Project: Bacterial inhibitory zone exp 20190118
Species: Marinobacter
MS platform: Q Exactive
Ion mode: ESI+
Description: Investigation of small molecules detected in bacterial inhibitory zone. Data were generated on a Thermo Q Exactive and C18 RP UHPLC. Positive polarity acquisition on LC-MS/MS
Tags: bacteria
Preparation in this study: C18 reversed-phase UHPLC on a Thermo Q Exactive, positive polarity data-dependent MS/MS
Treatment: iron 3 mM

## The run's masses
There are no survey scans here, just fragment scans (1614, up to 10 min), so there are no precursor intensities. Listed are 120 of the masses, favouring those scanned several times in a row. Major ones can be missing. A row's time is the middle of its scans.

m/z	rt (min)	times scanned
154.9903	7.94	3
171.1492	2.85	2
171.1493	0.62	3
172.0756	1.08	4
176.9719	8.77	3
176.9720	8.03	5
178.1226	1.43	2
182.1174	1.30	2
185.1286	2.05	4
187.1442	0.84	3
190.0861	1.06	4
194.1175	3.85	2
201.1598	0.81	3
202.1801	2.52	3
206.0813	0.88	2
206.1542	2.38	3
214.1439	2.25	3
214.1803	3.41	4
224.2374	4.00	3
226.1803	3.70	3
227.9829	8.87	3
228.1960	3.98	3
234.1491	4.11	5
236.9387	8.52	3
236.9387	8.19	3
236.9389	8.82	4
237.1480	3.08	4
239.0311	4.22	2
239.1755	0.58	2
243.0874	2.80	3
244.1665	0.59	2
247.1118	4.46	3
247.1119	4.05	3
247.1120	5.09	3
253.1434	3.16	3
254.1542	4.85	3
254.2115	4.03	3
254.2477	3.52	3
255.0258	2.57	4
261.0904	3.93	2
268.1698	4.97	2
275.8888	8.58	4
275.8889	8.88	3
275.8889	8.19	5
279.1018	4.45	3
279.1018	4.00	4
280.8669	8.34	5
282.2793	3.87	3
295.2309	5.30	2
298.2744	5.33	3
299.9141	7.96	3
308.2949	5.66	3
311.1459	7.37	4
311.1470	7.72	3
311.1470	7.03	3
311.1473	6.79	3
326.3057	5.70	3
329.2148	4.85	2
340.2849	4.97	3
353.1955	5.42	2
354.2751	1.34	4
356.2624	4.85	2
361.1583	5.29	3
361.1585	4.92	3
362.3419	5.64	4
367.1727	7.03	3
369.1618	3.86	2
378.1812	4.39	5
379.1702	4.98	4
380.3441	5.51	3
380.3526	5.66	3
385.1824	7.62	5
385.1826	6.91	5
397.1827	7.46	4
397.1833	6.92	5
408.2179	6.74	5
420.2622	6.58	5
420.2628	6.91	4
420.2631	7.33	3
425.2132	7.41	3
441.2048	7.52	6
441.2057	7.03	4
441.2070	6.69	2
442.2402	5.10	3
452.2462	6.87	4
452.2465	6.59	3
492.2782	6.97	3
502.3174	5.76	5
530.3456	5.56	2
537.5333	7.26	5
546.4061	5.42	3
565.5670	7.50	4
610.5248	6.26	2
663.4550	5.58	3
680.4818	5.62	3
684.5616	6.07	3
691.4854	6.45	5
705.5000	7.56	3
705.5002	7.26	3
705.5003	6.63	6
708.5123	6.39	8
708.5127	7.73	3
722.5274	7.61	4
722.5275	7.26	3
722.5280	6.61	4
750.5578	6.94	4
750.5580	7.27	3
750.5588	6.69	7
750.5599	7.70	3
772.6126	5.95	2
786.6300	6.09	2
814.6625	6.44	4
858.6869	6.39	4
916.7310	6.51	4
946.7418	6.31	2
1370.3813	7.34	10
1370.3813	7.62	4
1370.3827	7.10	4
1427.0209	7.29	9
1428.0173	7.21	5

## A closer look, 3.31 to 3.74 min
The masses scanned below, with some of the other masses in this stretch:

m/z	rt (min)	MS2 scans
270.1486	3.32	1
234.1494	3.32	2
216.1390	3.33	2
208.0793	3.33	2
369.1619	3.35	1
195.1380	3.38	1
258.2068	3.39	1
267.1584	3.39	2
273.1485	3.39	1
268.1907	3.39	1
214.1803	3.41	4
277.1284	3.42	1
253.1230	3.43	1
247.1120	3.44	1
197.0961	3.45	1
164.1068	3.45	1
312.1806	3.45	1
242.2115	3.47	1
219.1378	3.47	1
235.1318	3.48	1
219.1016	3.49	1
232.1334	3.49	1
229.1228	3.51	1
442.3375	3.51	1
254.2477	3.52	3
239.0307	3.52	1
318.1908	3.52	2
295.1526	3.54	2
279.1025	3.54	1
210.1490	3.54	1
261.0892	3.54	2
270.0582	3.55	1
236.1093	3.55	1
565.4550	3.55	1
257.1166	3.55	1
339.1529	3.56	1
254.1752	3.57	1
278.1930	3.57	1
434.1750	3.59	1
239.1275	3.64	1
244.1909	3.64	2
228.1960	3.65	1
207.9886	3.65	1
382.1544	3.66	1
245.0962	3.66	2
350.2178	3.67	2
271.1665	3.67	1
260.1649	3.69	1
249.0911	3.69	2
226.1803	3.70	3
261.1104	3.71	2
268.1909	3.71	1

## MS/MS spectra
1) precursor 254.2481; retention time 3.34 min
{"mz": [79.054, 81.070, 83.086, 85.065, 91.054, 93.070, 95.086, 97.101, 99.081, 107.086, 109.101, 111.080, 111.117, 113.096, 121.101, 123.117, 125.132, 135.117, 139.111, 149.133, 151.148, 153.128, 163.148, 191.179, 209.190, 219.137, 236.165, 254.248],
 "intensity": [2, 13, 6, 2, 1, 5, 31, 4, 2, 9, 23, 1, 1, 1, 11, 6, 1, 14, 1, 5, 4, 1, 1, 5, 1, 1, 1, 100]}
Ion formula C16H32NO+; adduct and structure open. (p = 0.99).
Peaks:
- 79.054 C6H7+
- 81.070 C6H9+
- 83.086 C6H11+
- 85.065 C5H9O+
- 93.070 C7H9+
- 95.086 C7H11+
- 97.101 C7H13+
- 99.081 C6H11O+
- 107.086 C8H11+
- 109.101 C8H13+
- 121.101 C9H13+
- 123.117 C9H15+
- 135.117 C10H15+
- 151.148 C11H19+
- 191.179 C14H23+
- 254.248 precursor
Structure candidates for C16H28O [M+NH4]+, most likely first:
- 3-methoxy-3,7,11-trimethyldodeca-1,6,10-triene, C=CC(C)(CCC=C(C)CCC=C(C)C)OC 0.19
- 1-methoxy-3,7,11-trimethyldodeca-2,6,10-triene, COCC=C(C)CCC=C(C)CCC=C(C)C 0.05
- none of these 0.76

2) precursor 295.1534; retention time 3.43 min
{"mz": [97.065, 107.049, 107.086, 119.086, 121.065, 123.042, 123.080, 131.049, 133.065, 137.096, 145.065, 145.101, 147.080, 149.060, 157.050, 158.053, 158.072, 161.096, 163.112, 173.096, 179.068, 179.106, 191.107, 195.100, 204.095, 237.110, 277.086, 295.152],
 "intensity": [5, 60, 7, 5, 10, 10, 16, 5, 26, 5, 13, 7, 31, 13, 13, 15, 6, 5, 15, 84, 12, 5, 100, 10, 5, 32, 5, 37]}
Likely formula C16H22O5 ([M+H]+, ion C16H23O5+). (p = 0.74).
Peaks:
- 97.065 C6H9O+
- 107.049 C7H7O+
- 107.086 C8H11+
- 119.086 C9H11+
- 121.065 C8H9O+
- 131.049 C9H7O+
- 133.065 C9H9O+
- 137.096 C9H13O+
- 145.065 C10H9O+
- 145.101 C11H13+
- 147.080 C10H11O+
- 149.060 C9H9O2+
- 157.050 C7H9O4+
- 161.096 C11H13O+
- 163.112 C11H15O+
- 173.096 C12H13O+
- 179.106 C11H15O2+
- 191.107 C12H15O2+
- 295.152 precursor

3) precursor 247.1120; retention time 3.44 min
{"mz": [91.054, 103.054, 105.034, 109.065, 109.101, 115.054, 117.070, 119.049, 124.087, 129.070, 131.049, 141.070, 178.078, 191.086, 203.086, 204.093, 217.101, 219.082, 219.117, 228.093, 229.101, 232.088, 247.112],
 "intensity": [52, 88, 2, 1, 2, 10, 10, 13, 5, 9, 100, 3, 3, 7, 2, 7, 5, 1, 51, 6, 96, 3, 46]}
Ion formula C18H15O+; adduct and structure open. (p = 1.00).
Peaks:
- 91.054 C7H7+
- 103.054 C8H7+
- 115.054 C9H7+
- 117.070 C9H9+
- 119.049 C8H7O+
- 129.070 C10H9+
- 131.049 C9H7O+
- 191.086 C15H11+
- 217.101 C17H13+
- 219.117 C17H15+
- 229.101 C18H13+
- 247.112 precursor

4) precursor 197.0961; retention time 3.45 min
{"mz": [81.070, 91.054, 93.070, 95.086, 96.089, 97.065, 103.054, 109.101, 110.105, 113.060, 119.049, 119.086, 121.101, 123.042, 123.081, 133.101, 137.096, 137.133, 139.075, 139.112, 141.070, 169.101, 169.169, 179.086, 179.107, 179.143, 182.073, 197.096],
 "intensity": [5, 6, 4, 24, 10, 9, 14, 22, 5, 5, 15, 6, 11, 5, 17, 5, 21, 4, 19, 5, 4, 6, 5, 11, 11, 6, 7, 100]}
Ion formula C14H13O+; adduct and structure open.

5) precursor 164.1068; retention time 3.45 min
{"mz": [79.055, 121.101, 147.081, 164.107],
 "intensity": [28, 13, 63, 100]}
Ion formula C10H14NO+; adduct and structure open. (p = 0.97).
Peaks:
- 79.055 C6H7+
- 121.101 C9H13+
- 147.081 C10H11O+
- 164.107 precursor

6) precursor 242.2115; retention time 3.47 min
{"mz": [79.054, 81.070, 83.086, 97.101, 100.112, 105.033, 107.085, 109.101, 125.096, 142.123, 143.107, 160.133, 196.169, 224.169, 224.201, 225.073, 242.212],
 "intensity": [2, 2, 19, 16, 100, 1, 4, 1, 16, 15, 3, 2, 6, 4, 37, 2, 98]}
Likely formula C14H27NO2 ([M+H]+, ion C14H28NO2+). (p = 0.93).
Peaks:
- 83.086 C6H11+
- 97.101 C7H13+
- 100.112 C6H14N+
- 107.085 C8H11+
- 125.096 C8H13O+
- 142.123 C8H16NO+
- 196.169 C12H22NO+
- 224.201 C14H26NO+
- 242.212 precursor
Structure candidates for C14H27NO2 [M+H]+, most likely first:
- O=C(CCCCCCCO)NC1CCCCC1 (in silico) 0.15
- none of these 0.85

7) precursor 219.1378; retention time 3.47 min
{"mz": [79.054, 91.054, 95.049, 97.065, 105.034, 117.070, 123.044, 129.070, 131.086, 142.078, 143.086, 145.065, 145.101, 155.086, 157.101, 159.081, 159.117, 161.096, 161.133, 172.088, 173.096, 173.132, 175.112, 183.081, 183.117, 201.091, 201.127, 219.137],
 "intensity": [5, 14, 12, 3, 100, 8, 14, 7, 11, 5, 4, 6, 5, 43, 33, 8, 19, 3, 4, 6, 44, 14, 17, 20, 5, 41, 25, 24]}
Ion formula C14H19O2+; adduct and structure open. (p = 1.00).
Peaks:
- 79.054 C6H7+
- 91.054 C7H7+
- 95.049 C6H7O+
- 105.034 C7H5O+
- 117.070 C9H9+
- 123.044 C7H7O2+
- 129.070 C10H9+
- 131.086 C10H11+
- 143.086 C11H11+
- 145.065 C10H9O+
- 145.101 C11H13+
- 155.086 C12H11+
- 157.101 C12H13+
- 159.081 C11H11O+
- 159.117 C12H15+
- 173.096 C12H13O+
- 173.132 C13H17+
- 175.112 C12H15O+
- 183.117 C14H15+
- 201.127 C14H17O+
- 219.137 precursor

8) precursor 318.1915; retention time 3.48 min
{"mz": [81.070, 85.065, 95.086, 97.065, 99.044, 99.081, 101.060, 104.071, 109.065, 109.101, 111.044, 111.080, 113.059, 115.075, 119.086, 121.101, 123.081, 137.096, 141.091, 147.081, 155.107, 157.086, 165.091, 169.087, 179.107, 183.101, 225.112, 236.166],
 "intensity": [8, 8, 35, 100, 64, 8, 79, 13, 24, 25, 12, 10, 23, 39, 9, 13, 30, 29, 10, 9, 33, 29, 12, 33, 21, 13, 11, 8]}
Likely formula C15H24O6 ([M+NH4]+, ion C15H28NO6+). (p = 0.86).
Peaks:
- 81.070 C6H9+
- 85.065 C5H9O+
- 95.086 C7H11+
- 97.065 C6H9O+
- 99.044 C5H7O2+
- 99.081 C6H11O+
- 101.060 C5H9O2+
- 109.065 C7H9O+
- 109.101 C8H13+
- 111.044 C6H7O2+
- 111.080 C7H11O+
- 113.059 C6H9O2+
- 115.075 C6H11O2+
- 119.086 C9H11+
- 121.101 C9H13+
- 137.096 C9H13O+
- 141.091 C8H13O2+
- 147.081 C10H11O+
- 155.107 C9H15O2+
- 157.086 C8H13O3+
- 165.091 C10H13O2+
- 169.087 C9H13O3+
- 183.101 C10H15O3+
- 225.112 C12H17O4+
Structure candidates for C15H24O6 [M+NH4]+, most likely first:
- CC=COC1C(C2COC(C)(C)O2)OC2OC(C)(C)OC21 0.11
- none of these 0.89

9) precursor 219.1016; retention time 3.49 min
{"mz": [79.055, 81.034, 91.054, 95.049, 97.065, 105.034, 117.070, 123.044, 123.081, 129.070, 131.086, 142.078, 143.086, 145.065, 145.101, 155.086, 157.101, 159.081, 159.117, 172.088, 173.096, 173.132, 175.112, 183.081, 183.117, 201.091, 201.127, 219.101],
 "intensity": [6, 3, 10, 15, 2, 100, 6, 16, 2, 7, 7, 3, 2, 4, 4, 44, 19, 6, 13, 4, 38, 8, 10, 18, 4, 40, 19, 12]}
Ion formula C13H15O3+; adduct and structure open. (p = 1.00).
Peaks:
- 79.055 C6H7+
- 91.054 C7H7+
- 95.049 C6H7O+
- 105.034 C7H5O+
- 117.070 C9H9+
- 123.044 C7H7O2+
- 129.070 C10H9+
- 131.086 C10H11+
- 145.101 C11H13+
- 155.086 C12H11+
- 157.101 C12H13+
- 159.081 C11H11O+
- 173.096 C12H13O+
- 175.112 C12H15O+
- 183.081 C13H11O+
- 201.091 C13H13O2+
- 219.101 precursor

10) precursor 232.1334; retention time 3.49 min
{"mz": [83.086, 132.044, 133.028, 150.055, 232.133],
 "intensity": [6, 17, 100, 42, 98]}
Likely formula C14H17NO2 ([M+H]+, ion C14H18NO2+). (p = 0.99).
Peaks:
- 83.086 C6H11+
- 132.044 C8H6NO+
- 133.028 C8H5O2+
- 150.055 C8H8NO2+
- 232.133 precursor
Structure candidates for C14H17NO2 [M+H]+, most likely first:
- 3-(cyclohexylamino)-3H-2-benzofuran-1-one, O=C1OC(NC2CCCCC2)c2ccccc21 0.31
- 2-cyclohexyl-3-hydroxy-3H-isoindol-1-one, O=C1c2ccccc2C(O)N1C1CCCCC1 0.03
- none of these 0.66

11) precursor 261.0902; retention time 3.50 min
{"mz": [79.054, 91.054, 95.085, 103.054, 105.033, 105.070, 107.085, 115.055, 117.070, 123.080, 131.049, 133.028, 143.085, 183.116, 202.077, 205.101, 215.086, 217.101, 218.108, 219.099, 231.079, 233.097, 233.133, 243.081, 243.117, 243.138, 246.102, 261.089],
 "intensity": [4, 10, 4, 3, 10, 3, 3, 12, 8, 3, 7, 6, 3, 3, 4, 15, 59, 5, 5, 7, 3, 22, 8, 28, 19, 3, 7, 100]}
Mass differences fit H2O to 243.081, CH2O2 to 215.086. By mass alone: 117.070 C9H9+, 115.055 C9H7+, 95.085 C7H11+, 91.054 C7H7+, 79.054 C6H7+.

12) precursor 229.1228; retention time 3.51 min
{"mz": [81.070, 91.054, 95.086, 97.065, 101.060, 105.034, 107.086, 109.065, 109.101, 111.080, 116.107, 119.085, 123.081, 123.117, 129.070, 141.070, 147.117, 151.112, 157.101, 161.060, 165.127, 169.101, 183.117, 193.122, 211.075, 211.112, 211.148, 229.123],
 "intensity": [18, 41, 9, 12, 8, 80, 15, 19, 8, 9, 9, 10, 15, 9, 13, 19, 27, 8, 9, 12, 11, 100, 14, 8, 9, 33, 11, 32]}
Ion formula C15H17O2+; adduct and structure open. (p = 1.00).
Peaks:
- 81.070 C6H9+
- 91.054 C7H7+
- 95.086 C7H11+
- 97.065 C6H9O+
- 101.060 C5H9O2+
- 105.034 C7H5O+
- 107.086 C8H11+
- 109.065 C7H9O+
- 109.101 C8H13+
- 111.080 C7H11O+
- 119.085 C9H11+
- 129.070 C10H9+
- 141.070 C11H9+
- 147.117 C11H15+
- 157.101 C12H13+
- 161.060 C10H9O2+
- 169.101 C13H13+
- 183.117 C14H15+
- 211.112 C15H15O+
- 229.123 precursor

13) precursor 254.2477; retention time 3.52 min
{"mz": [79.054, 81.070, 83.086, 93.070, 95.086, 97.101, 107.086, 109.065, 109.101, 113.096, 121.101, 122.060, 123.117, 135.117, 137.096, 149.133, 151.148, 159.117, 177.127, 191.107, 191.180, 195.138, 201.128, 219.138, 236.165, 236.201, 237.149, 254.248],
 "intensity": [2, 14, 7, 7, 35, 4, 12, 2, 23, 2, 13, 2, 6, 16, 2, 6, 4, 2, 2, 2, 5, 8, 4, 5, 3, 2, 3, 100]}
Ion formula C16H32NO+; adduct and structure open. (p = 0.99).
Peaks:
- 79.054 C6H7+
- 81.070 C6H9+
- 83.086 C6H11+
- 93.070 C7H9+
- 95.086 C7H11+
- 97.101 C7H13+
- 107.086 C8H11+
- 109.065 C7H9O+
- 109.101 C8H13+
- 113.096 C7H13O+
- 121.101 C9H13+
- 123.117 C9H15+
- 135.117 C10H15+
- 137.096 C9H13O+
- 151.148 C11H19+
- 191.180 C14H23+
- 254.248 precursor
Structure candidates for C16H28O [M+NH4]+, most likely first:
- 3-methoxy-3,7,11-trimethyldodeca-1,6,10-triene, C=CC(C)(CCC=C(C)CCC=C(C)C)OC 0.19
- 1-methoxy-3,7,11-trimethyldodeca-2,6,10-triene, COCC=C(C)CCC=C(C)CCC=C(C)C 0.05
- none of these 0.76

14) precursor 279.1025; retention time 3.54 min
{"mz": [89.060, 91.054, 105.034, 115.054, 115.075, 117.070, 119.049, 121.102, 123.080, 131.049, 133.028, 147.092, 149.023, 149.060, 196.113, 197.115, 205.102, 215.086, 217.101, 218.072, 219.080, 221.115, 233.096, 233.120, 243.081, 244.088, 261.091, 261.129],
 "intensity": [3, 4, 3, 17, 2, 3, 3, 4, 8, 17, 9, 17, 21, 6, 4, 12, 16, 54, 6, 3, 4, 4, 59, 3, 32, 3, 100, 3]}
Likely formula C18H14O3 ([M+H]+, ion C18H15O3+). (p = 0.86).
Peaks:
- 115.054 C9H7+
- 131.049 C9H7O+
- 133.028 C8H5O2+
- 149.023 C8H5O3+
- 149.060 C9H9O2+
- 205.102 C16H13+
- 215.086 C17H11+
- 217.101 C17H13+
- 219.080 C16H11O+
- 233.096 C17H13O+
- 243.081 C18H11O+
- 261.091 C18H13O2+

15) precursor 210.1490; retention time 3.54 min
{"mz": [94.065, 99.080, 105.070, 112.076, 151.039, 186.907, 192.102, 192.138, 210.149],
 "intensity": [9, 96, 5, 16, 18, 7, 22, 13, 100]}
Likely formula C12H19NO2 ([M+H]+, ion C12H20NO2+). (p = 0.73).
Peaks:
- 94.065 C6H8N+
- 99.080 C6H11O+
- 105.070 C8H9+
- 112.076 C6H10NO+
- 192.138 C12H18NO+
- 210.149 precursor

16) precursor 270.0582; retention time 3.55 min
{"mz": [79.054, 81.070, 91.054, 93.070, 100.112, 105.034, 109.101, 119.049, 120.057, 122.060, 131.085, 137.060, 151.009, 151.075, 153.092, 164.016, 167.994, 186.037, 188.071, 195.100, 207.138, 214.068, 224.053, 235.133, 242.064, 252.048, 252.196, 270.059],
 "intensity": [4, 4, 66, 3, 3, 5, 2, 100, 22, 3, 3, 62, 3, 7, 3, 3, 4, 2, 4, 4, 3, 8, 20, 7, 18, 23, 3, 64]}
Likely formula C15H11NO2S ([M+H]+, ion C15H12NO2S+). (p = 0.96).
Peaks:
- 91.054 C7H7+
- 105.034 C7H5O+
- 119.049 C8H7O+
- 120.057 C8H8O+•
- 214.068 C13H12NS+
- 224.053 C14H10NS+
- 242.064 C14H12NOS+
- 252.048 C15H10NOS+
- 270.059 precursor
Structure candidates for C15H11NO2S [M+H]+, most likely first:
- O=C(COc1nc2ccccc2s1)c1ccccc1 (in silico) 0.09
- 3-phenacyl-1,3-benzothiazol-2-one, O=C(Cn1c(=O)sc2ccccc21)c1ccccc1 0.05
- none of these 0.86

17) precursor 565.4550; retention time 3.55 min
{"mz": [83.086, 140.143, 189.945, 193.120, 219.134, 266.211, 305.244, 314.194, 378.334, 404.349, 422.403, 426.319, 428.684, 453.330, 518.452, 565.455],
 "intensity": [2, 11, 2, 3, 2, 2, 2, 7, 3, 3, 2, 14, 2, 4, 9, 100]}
Best ion formula, uncertain: C31H62N2NaO5+. (p = 0.56).
Peaks:
- 83.086 C6H11+
- 140.143 C9H18N+
- 193.120 C10H18NaO2+
- 219.134 C9H19N2O4+
- 266.211 C16H28NO2+
- 305.244 C15H33N2O4+
- 314.194 C14H29NNaO5+
- 378.334 C22H45NNaO2+
- 404.349 C24H47NNaO2+
- 426.319 C22H45NNaO5+
- 453.330 C23H46N2NaO5+
- 565.455 precursor

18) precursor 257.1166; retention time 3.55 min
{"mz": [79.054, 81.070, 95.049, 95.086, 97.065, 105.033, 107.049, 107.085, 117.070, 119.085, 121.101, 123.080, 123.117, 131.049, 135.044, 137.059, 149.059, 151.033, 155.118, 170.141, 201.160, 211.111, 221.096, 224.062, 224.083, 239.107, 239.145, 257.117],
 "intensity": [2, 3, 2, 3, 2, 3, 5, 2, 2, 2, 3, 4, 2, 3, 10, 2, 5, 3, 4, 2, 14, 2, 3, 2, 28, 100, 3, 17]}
Likely formula C16H16O3 ([M+H]+, ion C16H17O3+). (p = 0.84).
Peaks:
- 107.049 C7H7O+
- 135.044 C8H7O2+
- 149.059 C9H9O2+
- 224.083 C15H12O2+•
- 239.107 C16H15O2+
- 257.117 precursor

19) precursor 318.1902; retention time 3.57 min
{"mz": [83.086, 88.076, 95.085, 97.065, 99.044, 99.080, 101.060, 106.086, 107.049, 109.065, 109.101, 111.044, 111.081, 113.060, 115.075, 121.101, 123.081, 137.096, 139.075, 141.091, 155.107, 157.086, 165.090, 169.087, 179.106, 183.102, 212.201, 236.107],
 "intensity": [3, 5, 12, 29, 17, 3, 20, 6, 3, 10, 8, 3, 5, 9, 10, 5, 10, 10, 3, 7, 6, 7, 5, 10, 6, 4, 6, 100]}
By mass alone: 169.087 C9H13O3+, 157.086 C8H13O3+, 155.107 C9H15O2+, 141.091 C8H13O2+, 137.096 C9H13O+, 115.075 C6H11O2+, 113.060 C6H9O2+, 111.081 C7H11O+, 109.101 C8H13+, 109.065 C7H9O+, 106.086 C4H12NO2+, 101.060 C5H9O2+, 99.044 C5H7O2+, 97.065 C6H9O+, 95.085 C7H11+, 88.076 C4H10NO+.

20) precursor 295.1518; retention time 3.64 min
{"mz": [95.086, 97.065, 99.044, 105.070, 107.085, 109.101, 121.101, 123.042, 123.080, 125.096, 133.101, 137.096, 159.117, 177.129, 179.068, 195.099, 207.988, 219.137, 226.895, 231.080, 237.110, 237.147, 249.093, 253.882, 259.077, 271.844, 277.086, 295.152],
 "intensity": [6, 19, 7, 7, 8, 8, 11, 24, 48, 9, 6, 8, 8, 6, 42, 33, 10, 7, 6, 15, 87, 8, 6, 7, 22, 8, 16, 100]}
Likely formula C14H24O5 ([M+Na]+, ion C14H24NaO5+). (p = 0.71).
Peaks:
- 95.086 C7H11+
- 97.065 C6H9O+
- 99.044 C5H7O2+
- 105.070 C8H9+
- 107.085 C8H11+
- 109.101 C8H13+
- 121.101 C9H13+
- 123.042 C5H8NaO2+
- 125.096 C8H13O+
- 133.101 C10H13+
- 137.096 C9H13O+
- 159.117 C12H15+
- 179.068 C8H12NaO3+
- 195.099 C9H16NaO3+
- 219.137 C14H19O2+
- 237.110 C11H18NaO4+
- 237.147 C12H22NaO3+
- 295.152 precursor

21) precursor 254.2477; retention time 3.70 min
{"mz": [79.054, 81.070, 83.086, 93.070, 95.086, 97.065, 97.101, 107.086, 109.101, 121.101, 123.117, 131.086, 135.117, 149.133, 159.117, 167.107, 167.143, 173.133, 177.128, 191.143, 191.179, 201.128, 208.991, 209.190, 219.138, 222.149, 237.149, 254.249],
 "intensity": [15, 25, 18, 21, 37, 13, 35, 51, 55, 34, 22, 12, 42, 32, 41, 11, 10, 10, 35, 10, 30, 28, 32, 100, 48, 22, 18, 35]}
Ion formula C16H32NO+; adduct and structure open. This scan alone may not settle the call. (p = 0.93).
Peaks:
- 79.054 C6H7+
- 81.070 C6H9+
- 83.086 C6H11+
- 93.070 C7H9+
- 95.086 C7H11+
- 97.065 C6H9O+
- 97.101 C7H13+
- 107.086 C8H11+
- 109.101 C8H13+
- 121.101 C9H13+
- 123.117 C9H15+
- 135.117 C10H15+
- 167.143 C11H19O+
- 191.179 C14H23+
- 209.190 C14H25O+
- 254.249 precursor
Structure candidates for C16H28O [M+NH4]+, most likely first:
- 3-methoxy-3,7,11-trimethyldodeca-1,6,10-triene, C=CC(C)(CCC=C(C)CCC=C(C)C)OC 0.16
- 1-methoxy-3,7,11-trimethyldodeca-2,6,10-triene, COCC=C(C)CCC=C(C)CCC=C(C)C 0.04
- none of these 0.80

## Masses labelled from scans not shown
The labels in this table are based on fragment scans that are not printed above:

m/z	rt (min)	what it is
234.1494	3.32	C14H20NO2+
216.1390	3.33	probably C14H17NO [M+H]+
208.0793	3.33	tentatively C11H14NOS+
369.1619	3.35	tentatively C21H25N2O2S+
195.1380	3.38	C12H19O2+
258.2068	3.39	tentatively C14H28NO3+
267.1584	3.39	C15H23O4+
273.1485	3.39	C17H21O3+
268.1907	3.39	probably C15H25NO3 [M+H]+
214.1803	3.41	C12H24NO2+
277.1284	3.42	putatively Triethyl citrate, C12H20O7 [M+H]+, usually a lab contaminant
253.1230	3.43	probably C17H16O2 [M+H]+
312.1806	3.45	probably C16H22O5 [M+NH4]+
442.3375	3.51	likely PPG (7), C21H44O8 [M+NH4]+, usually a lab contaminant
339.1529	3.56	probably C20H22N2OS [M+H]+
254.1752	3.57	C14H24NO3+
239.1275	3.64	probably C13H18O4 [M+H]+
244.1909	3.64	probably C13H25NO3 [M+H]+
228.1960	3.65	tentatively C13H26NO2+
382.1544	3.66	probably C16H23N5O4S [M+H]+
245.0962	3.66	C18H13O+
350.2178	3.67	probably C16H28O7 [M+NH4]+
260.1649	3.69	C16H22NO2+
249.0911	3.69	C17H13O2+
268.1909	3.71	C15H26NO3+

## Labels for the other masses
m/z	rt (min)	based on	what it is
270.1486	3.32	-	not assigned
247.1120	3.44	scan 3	C18H15O+
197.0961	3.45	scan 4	probably C14H13O+
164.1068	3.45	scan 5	C10H14NO+
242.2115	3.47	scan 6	probably C14H27NO2 [M+H]+
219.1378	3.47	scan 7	C14H19O2+
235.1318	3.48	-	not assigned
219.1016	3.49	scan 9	C13H15O3+
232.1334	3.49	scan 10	probably C14H17NO2 [M+H]+
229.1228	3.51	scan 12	C15H17O2+
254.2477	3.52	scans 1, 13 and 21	C16H32NO+
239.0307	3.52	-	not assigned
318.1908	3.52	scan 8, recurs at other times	probably C15H24O6 [M+NH4]+ (perhaps background, or a peak's tail)
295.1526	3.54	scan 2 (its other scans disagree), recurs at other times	probably C16H22O5 [M+H]+ (perhaps background, or a peak's tail)
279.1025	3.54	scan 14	probably C18H14O3 [M+H]+
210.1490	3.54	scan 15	probably C12H19NO2 [M+H]+
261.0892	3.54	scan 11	not assigned
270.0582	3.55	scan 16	probably C15H11NO2S [M+H]+
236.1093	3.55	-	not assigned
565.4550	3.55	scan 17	tentatively C31H62N2NaO5+
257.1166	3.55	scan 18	probably C16H16O3 [M+H]+
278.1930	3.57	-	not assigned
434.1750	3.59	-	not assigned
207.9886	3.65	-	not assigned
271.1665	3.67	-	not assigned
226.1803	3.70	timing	probably [M+H-H2O]+ of the molecule that gives 244.1909 (C13H25NO3)
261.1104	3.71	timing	probably [M+Na]+ of the molecule that gives 239.1275 (C13H18O4)

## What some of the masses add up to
- At 3.64 min, 2 masses probably come from one molecule, C13H18O4: 239.1275 [M+H]+ and 261.1104 [M+Na]+.
- At 3.64 min, 2 masses probably come from one molecule, C13H25NO3: 244.1909 [M+H]+ and 226.1803 [M+H-H2O]+.